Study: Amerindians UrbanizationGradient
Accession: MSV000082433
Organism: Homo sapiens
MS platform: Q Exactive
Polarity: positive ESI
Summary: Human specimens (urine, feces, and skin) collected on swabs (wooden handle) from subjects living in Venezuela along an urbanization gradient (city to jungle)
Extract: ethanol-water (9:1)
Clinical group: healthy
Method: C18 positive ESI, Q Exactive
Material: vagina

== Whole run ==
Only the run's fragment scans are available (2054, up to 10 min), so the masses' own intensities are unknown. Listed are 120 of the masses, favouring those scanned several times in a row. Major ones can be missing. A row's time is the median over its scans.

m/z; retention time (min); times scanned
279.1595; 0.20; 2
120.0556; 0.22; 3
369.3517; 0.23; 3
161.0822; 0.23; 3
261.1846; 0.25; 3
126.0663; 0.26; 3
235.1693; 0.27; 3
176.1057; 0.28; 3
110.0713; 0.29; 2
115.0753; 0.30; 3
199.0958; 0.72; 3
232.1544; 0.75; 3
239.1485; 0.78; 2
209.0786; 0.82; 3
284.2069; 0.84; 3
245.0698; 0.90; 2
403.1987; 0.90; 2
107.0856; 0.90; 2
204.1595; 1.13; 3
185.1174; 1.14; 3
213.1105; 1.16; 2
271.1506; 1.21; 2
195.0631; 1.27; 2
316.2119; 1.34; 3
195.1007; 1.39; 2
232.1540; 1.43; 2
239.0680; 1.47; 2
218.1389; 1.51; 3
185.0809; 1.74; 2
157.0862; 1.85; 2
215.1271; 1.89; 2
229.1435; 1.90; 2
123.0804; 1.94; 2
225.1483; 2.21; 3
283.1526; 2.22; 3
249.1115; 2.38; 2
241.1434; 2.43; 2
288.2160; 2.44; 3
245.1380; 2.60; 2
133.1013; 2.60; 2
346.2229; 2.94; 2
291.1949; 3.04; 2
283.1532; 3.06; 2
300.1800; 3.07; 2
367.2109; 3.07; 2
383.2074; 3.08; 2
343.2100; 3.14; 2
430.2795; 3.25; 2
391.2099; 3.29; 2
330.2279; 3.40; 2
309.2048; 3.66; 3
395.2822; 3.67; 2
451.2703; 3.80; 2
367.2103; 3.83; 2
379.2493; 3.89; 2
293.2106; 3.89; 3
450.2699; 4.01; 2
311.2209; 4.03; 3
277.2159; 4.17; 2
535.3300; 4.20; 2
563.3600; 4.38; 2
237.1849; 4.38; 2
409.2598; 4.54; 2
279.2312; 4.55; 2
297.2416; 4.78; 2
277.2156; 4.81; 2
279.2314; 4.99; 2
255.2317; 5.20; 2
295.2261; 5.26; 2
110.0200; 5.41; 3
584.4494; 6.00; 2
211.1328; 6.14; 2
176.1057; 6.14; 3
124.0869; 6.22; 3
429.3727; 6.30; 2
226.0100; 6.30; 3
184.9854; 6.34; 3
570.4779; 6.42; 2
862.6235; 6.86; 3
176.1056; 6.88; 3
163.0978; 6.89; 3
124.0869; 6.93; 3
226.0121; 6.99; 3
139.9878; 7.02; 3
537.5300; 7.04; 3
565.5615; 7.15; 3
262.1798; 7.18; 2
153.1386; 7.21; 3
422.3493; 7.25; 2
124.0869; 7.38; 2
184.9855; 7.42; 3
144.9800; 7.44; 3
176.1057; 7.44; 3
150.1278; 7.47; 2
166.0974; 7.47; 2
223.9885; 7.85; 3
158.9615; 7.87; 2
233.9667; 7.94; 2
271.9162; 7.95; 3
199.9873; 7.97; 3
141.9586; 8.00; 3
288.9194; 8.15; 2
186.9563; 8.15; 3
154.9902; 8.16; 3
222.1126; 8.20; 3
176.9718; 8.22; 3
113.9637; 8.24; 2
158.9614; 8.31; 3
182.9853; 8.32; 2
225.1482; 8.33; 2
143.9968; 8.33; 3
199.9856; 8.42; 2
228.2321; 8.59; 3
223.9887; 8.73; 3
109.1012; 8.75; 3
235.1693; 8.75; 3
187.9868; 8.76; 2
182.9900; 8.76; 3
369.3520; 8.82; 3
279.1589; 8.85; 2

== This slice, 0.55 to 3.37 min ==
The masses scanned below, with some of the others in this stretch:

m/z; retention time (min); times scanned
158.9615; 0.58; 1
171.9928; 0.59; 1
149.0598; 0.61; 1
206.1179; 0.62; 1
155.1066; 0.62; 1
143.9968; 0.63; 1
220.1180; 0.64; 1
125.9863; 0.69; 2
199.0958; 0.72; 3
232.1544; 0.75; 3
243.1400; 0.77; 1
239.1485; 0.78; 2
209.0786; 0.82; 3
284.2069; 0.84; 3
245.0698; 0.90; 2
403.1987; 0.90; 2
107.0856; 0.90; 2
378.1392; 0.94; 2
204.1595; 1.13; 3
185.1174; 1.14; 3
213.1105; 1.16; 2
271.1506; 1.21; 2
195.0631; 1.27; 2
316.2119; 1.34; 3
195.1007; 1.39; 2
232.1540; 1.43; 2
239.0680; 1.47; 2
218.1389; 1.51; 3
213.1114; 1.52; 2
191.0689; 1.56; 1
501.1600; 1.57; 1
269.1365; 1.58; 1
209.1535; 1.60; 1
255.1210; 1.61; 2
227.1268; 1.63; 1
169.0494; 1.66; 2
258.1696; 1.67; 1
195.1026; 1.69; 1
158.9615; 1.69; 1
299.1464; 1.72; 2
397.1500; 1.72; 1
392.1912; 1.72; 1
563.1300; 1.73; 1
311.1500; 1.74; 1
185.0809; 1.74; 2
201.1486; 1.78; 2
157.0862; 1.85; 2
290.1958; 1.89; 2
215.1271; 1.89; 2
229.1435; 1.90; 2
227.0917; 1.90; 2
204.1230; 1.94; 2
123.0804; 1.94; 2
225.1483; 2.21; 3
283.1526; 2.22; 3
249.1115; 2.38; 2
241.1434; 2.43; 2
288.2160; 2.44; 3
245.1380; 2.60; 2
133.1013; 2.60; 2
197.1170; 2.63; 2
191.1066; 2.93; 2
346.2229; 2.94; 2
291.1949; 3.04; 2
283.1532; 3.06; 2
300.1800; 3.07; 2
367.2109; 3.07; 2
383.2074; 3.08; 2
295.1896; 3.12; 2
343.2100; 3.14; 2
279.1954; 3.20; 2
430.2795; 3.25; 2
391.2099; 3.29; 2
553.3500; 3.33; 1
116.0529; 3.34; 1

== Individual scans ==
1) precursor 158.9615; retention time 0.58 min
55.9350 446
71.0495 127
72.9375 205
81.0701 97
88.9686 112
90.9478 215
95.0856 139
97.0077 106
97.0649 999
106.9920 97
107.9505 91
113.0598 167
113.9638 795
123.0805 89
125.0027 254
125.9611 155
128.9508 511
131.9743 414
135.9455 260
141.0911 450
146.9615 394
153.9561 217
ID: Reads as salt cluster ion. Confidence 0.80.

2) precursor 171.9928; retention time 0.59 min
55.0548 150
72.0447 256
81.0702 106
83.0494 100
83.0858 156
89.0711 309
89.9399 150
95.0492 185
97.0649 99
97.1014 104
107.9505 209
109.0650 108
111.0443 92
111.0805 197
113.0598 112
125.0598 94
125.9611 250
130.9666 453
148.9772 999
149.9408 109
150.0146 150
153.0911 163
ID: Likely iron adduct ion: FeC4H8N2O2+. Confidence 0.89.

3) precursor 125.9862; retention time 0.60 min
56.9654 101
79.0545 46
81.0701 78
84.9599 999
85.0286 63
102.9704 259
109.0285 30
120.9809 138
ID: Likely calcium adduct ion: CaC3H4NO2+. Confidence 0.65.

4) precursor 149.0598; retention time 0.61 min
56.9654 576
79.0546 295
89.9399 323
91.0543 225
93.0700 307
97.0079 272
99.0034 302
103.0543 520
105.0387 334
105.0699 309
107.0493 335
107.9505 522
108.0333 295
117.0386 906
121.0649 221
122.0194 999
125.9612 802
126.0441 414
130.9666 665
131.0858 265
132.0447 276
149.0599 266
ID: Best ion formula, uncertain: C9H9O2+. Some main peaks are unassigned, so the spectrum may be mixed.

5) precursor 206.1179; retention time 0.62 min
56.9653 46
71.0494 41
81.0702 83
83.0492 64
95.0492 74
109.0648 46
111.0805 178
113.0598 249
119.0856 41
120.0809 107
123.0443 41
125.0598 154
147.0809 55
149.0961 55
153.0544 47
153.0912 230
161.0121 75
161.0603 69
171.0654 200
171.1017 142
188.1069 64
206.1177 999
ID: C12H16NO2+; most likely C12H15NO2 as [M+H]+. No structure assigned. Confidence 0.78.
Peaks:
206.1177 precursor
188.1069 C12H14NO+ loss of H2O
161.0603 C10H9O2+ loss of C2H7N
153.0912 C9H13O2+ loss of C3H3N
149.0961 C10H13O+ loss of C2H3NO
147.0809 C10H11O+ loss of C2H5NO
125.0598 C7H9O2+ loss of C5H7N
123.0443 C7H7O2+ loss of C5H9N
120.0809 C8H10N+ loss of C4H6O2
119.0856 C9H11+ loss of C3H5NO2
113.0598 C6H9O2+ loss of C6H7N
111.0805 C7H11O+ loss of C5H5NO
109.0648 C7H9O+ loss of C5H7NO
95.0492 C6H7O+
83.0492 C5H7O+
81.0702 C6H9+
71.0494 C4H7O+

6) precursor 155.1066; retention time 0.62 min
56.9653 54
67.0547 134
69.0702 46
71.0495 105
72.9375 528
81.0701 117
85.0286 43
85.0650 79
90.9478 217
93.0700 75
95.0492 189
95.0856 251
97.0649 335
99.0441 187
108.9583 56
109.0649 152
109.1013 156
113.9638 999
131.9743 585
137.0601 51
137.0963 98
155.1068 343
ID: C9H15O2+; most likely C9H14O2 as [M+H]+. No structure assigned. Some main peaks are unassigned, so the spectrum may be mixed.

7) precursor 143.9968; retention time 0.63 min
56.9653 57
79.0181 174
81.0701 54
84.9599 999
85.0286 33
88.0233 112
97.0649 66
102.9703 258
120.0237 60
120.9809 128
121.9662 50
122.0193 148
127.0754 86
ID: Fragments with one fitting formula: 79.0181 C5H3O+. Formula: undetermined. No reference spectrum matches.

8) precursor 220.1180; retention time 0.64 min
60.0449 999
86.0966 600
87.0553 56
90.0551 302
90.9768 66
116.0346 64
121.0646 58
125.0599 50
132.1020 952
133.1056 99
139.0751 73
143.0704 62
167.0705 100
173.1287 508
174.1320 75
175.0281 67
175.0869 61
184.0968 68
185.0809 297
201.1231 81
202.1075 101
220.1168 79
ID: The ion is C9H18NO5+. A better scan would help confirm this. Confidence 0.97.
Peaks:
220.1168 precursor
202.1075 C9H16NO4+ loss of H2O
185.0809 C9H13O4+ loss of H2O + NH3
184.0968 C9H14NO3+ loss of 2 H2O
167.0705 C9H11O3+ loss of 2 H2O + NH3
143.0704 C7H11O3+ loss of C2H7NO2
139.0751 C8H11O2+
132.1020 C6H14NO2+ loss of C3H4O3
125.0599 C7H9O2+
121.0646 C8H9O+
116.0346 C4H6NO3+
90.0551 C3H8NO2+
86.0966 C5H12N+
60.0449 C2H6NO+

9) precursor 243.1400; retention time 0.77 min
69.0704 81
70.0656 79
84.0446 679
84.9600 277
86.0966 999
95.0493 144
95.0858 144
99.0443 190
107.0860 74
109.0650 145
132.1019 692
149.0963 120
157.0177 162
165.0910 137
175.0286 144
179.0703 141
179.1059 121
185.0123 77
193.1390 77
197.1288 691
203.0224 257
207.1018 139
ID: Fragments with one fitting formula: 107.0860 C8H11+, 95.0858 C7H11+, 69.0704 C5H9+. Formula: undetermined. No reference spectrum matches.

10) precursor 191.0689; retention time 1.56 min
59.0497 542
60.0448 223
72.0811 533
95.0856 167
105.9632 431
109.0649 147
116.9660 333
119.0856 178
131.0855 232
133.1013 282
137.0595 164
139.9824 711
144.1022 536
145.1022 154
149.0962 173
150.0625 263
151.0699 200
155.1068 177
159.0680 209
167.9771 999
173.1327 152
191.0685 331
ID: Best ion formula, uncertain: C9H12NaO3+. A better scan would help confirm this. Some main peaks are unassigned, so the spectrum may be mixed.

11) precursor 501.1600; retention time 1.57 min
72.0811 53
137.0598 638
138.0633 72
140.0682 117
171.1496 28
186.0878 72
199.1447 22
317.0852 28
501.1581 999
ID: [M+Na]+ of C20H30O13; a weak lead is Kelampayoside A, COc1cc(OC2OC(COC3OCC(O)(CO)C3O)C(O)C(O)C2O)cc(OC)c1OC or something close to it. Confidence 0.64.
Peaks:
501.1581 precursor
137.0598 C8H9O2+
Ranked candidates for C20H30O13 [M+Na]+:
14% Kelampayoside A, COc1cc(OC2OC(COC3OCC(O)(CO)C3O)C(O)C(O)C2O)cc(OC)c1OC
4% COc1cc(OC2OC(COC3OCC(O)C(O)C3O)C(O)C(O)C2O)cc(OC)c1OC
82% not listed

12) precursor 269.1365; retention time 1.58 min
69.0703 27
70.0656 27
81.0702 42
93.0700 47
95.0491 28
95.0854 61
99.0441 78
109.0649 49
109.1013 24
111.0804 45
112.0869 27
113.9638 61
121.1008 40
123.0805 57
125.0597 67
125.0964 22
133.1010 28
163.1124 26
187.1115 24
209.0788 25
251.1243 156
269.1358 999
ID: Fragments with one fitting formula: 109.1013 C8H13+, 95.0854 C7H11+, 93.0700 C7H9+, 81.0702 C6H9+, 70.0656 C4H8N+, 69.0703 C5H9+. Formula: undetermined. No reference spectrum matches.

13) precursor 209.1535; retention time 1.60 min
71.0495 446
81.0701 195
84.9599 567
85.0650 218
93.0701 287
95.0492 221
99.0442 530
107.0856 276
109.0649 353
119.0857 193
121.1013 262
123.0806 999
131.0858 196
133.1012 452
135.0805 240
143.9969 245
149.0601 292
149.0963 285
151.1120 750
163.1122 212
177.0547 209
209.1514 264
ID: C13H21O2+; most likely C13H20O2 as [M+H]+. No structure assigned. Confidence 0.79.
Peaks:
209.1514 precursor
163.1122 C11H15O+ loss of C2H6O
151.1120 C10H15O+ loss of C3H6O
149.0963 C10H13O+ loss of C3H8O
135.0805 C9H11O+ loss of C4H10O
131.0858 C10H11+
119.0857 C9H11+ loss of C4H10O2
109.0649 C7H9O+
107.0856 C8H11+
99.0442 C5H7O2+
95.0492 C6H7O+
93.0701 C7H9+
85.0650 C5H9O+
81.0701 C6H9+
71.0495 C4H7O+
Ranked candidates for C13H20O2 [M+H]+:
10% CC(=O)C=CC12OC1(C)CCCC2(C)C
6% CC(=O)C=CC1C(C)=CC(O)CC1(C)C
84% not listed

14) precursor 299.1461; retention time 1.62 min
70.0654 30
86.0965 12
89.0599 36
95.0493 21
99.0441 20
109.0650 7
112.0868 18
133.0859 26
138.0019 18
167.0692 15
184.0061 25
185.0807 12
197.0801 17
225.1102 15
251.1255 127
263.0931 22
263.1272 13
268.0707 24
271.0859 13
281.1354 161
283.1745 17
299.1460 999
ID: Precursor loses H2O to 281.1354. Fragments with one fitting formula: 89.0599 C4H9O2+, 86.0965 C5H12N+, 70.0654 C4H8N+. Formula: undetermined. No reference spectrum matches.

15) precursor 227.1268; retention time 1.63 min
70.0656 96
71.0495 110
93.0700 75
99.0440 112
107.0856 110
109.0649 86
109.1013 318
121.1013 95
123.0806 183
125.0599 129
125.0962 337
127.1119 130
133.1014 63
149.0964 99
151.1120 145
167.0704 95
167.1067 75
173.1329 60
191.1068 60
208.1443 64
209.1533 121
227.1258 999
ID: Precursor loses 2 H2O to 191.1068, C2H4O2 to 167.1067. Fragments with one fitting formula: 173.1329 C13H17+, 109.1013 C8H13+, 107.0856 C8H11+, 93.0700 C7H9+, 70.0656 C4H8N+. Formula: undetermined. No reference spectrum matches.

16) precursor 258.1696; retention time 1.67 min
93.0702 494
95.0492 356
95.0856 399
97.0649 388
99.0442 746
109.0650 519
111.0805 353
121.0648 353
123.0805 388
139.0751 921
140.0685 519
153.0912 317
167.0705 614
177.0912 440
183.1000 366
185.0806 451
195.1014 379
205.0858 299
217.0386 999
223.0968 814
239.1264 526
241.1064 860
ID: Best ion formula, uncertain: C13H24NO4+. Confidence 0.81.
Peaks:
195.1014 C11H15O3+
185.0806 C9H13O4+ loss of C4H11N
177.0912 C11H13O2+
153.0912 C9H13O2+
139.0751 C8H11O2+
121.0648 C8H9O+
111.0805 C7H11O+
109.0650 C7H9O+
99.0442 C5H7O2+
97.0649 C6H9O+
95.0856 C7H11+
95.0492 C6H7O+
93.0702 C7H9+

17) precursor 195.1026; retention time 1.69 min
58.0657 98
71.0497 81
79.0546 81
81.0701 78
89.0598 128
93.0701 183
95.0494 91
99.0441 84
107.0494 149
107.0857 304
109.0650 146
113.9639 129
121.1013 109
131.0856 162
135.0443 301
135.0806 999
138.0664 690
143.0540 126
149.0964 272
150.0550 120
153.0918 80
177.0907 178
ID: C11H15O3+; most likely C11H14O3 as [M+H]+. No structure assigned. Confidence 0.75.
Peaks:
177.0907 C11H13O2+ loss of H2O
153.0918 C9H13O2+ loss of C2H2O
149.0964 C10H13O+ loss of CH2O2
135.0806 C9H11O+ loss of C2H4O2
135.0443 C8H7O2+ loss of C3H8O
131.0856 C10H11+ loss of CH2O2 + H2O
109.0650 C7H9O+ loss of C4H6O2
107.0857 C8H11+ loss of C3H4O3
107.0494 C7H7O+ loss of C4H8O2
99.0441 C5H7O2+ loss of C6H8O
95.0494 C6H7O+
93.0701 C7H9+
81.0701 C6H9+
79.0546 C6H7+
71.0497 C4H7O+

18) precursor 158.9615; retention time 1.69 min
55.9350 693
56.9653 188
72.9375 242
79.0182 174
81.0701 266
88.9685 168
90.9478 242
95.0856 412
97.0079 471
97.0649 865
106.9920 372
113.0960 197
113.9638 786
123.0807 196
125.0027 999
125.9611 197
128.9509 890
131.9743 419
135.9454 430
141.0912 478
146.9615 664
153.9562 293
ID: Reads as salt cluster ion. Confidence 0.80.

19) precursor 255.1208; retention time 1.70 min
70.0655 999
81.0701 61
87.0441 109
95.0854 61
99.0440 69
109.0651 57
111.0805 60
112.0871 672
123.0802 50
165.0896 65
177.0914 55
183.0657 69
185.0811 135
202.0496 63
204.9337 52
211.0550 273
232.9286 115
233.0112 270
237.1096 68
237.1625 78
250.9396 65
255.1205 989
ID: Fragments with one fitting formula: 95.0854 C7H11+, 87.0441 C4H7O2+, 81.0701 C6H9+, 70.0655 C4H8N+. Formula: undetermined. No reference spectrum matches.

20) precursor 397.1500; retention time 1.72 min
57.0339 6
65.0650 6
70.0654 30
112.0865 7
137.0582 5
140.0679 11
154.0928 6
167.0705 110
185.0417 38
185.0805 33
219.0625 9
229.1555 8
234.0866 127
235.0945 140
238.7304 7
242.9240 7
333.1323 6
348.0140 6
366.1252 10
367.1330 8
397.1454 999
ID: Fragments with one fitting formula: 112.0865 C5H10N3+, 70.0654 C4H8N+. Formula: undetermined. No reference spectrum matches.

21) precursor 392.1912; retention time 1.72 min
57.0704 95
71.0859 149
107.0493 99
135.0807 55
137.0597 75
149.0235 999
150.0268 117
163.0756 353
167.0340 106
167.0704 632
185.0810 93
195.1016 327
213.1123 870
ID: [M+NH4]+ of C17H26O9; a weak lead is Dihydrosyringin, COc1cc(CCCO)cc(OC)c1OC1OC(CO)C(O)C(O)C1O or something close to it. Confidence 0.52.
Peaks:
213.1123 C11H17O4+
195.1016 C11H15O3+
185.0810 C9H13O4+
167.0704 C9H11O3+
167.0340 C8H7O4+
163.0756 C10H11O2+
149.0235 C8H5O3+
137.0597 C8H9O2+
135.0807 C9H11O+
107.0493 C7H7O+
71.0859 C5H11+
57.0704 C4H9+
Ranked candidates for C17H26O9 [M+NH4]+:
34% Dihydrosyringin, COc1cc(CCCO)cc(OC)c1OC1OC(CO)C(O)C(O)C1O
66% not listed

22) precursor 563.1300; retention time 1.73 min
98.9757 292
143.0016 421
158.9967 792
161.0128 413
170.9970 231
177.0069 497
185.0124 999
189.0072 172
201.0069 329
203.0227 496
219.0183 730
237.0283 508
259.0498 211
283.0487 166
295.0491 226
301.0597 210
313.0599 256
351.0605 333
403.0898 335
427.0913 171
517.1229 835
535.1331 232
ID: Precursor loses CO to 535.1331, CH2O2 to 517.1229. Formula candidates: C19H33O15P2+ 0.11. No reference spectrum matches.

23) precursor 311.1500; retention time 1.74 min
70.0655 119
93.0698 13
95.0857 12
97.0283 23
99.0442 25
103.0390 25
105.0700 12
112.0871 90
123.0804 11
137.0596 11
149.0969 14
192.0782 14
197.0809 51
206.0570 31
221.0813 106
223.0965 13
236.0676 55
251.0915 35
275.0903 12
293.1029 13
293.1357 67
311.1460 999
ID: Precursor loses C6H10O5 to 149.0969. Fragments with one fitting formula: 149.0969 C10H13O+, 105.0700 C8H9+, 103.0390 C4H7O3+, 95.0857 C7H11+, 93.0698 C7H9+, 70.0655 C4H8N+. Formula: undetermined. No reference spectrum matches.

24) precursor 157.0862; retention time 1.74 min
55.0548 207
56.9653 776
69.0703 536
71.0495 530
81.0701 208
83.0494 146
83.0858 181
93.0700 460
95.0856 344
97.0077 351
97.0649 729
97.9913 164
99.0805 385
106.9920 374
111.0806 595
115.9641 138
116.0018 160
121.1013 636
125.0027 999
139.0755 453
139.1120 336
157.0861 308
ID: C8H13O3+; most likely C8H12O3 as [M+H]+. No structure assigned. Confidence 0.91.
Peaks:
157.0861 precursor
139.0755 C8H11O2+ loss of H2O
111.0806 C7H11O+ loss of CH2O2
99.0805 C6H11O+ loss of C2H2O2
97.0649 C6H9O+ loss of C2H4O2
95.0856 C7H11+ loss of CH2O3
93.0700 C7H9+ loss of CH2O2 + H2O
83.0858 C6H11+ loss of C2H2O3
83.0494 C5H7O+ loss of C3H6O2
81.0701 C6H9+ loss of C2H4O3
71.0495 C4H7O+ loss of C4H6O2
69.0703 C5H9+ loss of C3H4O3
55.0548 C4H7+

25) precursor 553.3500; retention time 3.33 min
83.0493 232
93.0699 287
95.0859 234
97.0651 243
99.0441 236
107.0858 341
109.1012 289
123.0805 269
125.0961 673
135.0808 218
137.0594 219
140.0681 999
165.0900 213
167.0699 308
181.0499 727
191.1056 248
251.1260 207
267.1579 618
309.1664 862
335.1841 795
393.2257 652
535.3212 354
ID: Fragments with one fitting formula: 109.1012 C8H13+, 107.0858 C8H11+, 95.0859 C7H11+, 93.0699 C7H9+. Formula: undetermined. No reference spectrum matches.

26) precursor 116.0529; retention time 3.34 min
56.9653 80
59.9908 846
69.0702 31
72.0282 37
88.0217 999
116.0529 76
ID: C5H10NS+; most likely C5H9NS as [M+H]+. No structure assigned. Confidence 0.84.
Peaks:
116.0529 precursor
88.0217 C3H6NS+ loss of C2H4
59.9908 CH2NS+ loss of C4H8
Ranked candidates for C5H9NS [M+H]+:
23% Butyl isothiocyanate, CCCCN=C=S
7% 2-isothiocyanatobutane, CCC(C)N=C=S
4% Isobutyl isothiocyanate, CC(C)CN=C=S
66% not listed

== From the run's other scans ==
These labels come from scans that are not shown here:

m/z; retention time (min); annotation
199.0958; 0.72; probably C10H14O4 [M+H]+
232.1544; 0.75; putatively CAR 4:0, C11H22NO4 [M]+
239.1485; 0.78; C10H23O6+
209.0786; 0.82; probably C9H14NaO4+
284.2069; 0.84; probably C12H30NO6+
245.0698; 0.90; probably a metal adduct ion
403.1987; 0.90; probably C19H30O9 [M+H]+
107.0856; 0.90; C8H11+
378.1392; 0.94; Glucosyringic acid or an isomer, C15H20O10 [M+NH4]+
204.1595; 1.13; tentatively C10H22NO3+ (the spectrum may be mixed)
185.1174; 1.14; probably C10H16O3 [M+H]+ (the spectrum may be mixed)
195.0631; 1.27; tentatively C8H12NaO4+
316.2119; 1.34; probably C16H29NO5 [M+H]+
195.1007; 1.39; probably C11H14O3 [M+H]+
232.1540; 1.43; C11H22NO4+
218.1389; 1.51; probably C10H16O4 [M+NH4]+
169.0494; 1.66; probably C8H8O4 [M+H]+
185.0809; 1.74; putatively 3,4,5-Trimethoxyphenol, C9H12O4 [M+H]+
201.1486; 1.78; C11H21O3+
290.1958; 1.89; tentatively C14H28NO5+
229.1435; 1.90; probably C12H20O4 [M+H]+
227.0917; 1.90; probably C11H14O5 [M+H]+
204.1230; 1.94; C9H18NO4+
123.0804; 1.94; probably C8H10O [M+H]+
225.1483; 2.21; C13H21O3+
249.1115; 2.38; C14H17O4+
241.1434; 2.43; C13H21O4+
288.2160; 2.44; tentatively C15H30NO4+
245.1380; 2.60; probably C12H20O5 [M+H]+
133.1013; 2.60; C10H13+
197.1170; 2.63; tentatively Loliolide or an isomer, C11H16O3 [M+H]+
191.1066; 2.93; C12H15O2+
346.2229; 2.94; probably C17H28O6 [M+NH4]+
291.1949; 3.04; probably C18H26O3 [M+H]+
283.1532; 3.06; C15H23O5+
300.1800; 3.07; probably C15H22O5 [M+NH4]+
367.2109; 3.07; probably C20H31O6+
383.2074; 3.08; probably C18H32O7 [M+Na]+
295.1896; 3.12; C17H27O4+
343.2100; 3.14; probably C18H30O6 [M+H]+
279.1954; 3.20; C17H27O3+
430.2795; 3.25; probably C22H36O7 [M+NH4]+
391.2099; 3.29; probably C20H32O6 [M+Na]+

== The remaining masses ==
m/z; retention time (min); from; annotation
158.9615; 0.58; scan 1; probably a salt cluster ion
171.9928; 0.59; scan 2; probably an iron adduct ion
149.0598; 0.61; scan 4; tentatively C9H9O2+ (the spectrum may be mixed)
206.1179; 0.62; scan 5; probably C12H15NO2 [M+H]+
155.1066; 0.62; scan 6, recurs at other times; probably C9H14O2 [M+H]+ (the spectrum may be mixed) (perhaps background, or a peak's tail)
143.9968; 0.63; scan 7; no label
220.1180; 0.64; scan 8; probably C9H18NO5+
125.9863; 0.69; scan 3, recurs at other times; probably a calcium adduct ion (perhaps background, or a peak's tail)
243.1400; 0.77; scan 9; no label
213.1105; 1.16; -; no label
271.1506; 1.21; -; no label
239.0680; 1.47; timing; probably [M+K]+ of the molecule that gives 218.1389 (C10H16O4)
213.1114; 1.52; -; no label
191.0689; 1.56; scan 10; tentatively C9H12NaO3+ (the spectrum may be mixed)
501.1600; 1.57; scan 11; tentatively Kelampayoside A or an isomer, C20H30O13 [M+Na]+
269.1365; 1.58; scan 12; no label
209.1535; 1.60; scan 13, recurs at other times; probably C13H20O2 [M+H]+ (perhaps background, or a peak's tail)
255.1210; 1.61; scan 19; no label
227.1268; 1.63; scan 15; no label
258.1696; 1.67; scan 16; tentatively C13H24NO4+
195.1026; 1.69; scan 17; probably C11H14O3 [M+H]+
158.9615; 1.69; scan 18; probably a salt cluster ion
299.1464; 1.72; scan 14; no label
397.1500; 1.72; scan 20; no label
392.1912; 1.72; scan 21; tentatively Dihydrosyringin or an isomer, C17H26O9 [M+NH4]+
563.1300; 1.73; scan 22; no label
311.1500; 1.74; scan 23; no label
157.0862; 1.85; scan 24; probably C8H12O3 [M+H]+
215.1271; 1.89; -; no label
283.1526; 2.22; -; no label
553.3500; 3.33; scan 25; no label
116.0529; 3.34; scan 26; probably C5H9NS [M+H]+

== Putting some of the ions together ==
- At 1.51 min, 2 masses probably come from one molecule, C10H16O4: 218.1389 [M+NH4]+ and 239.0680 [M+K]+.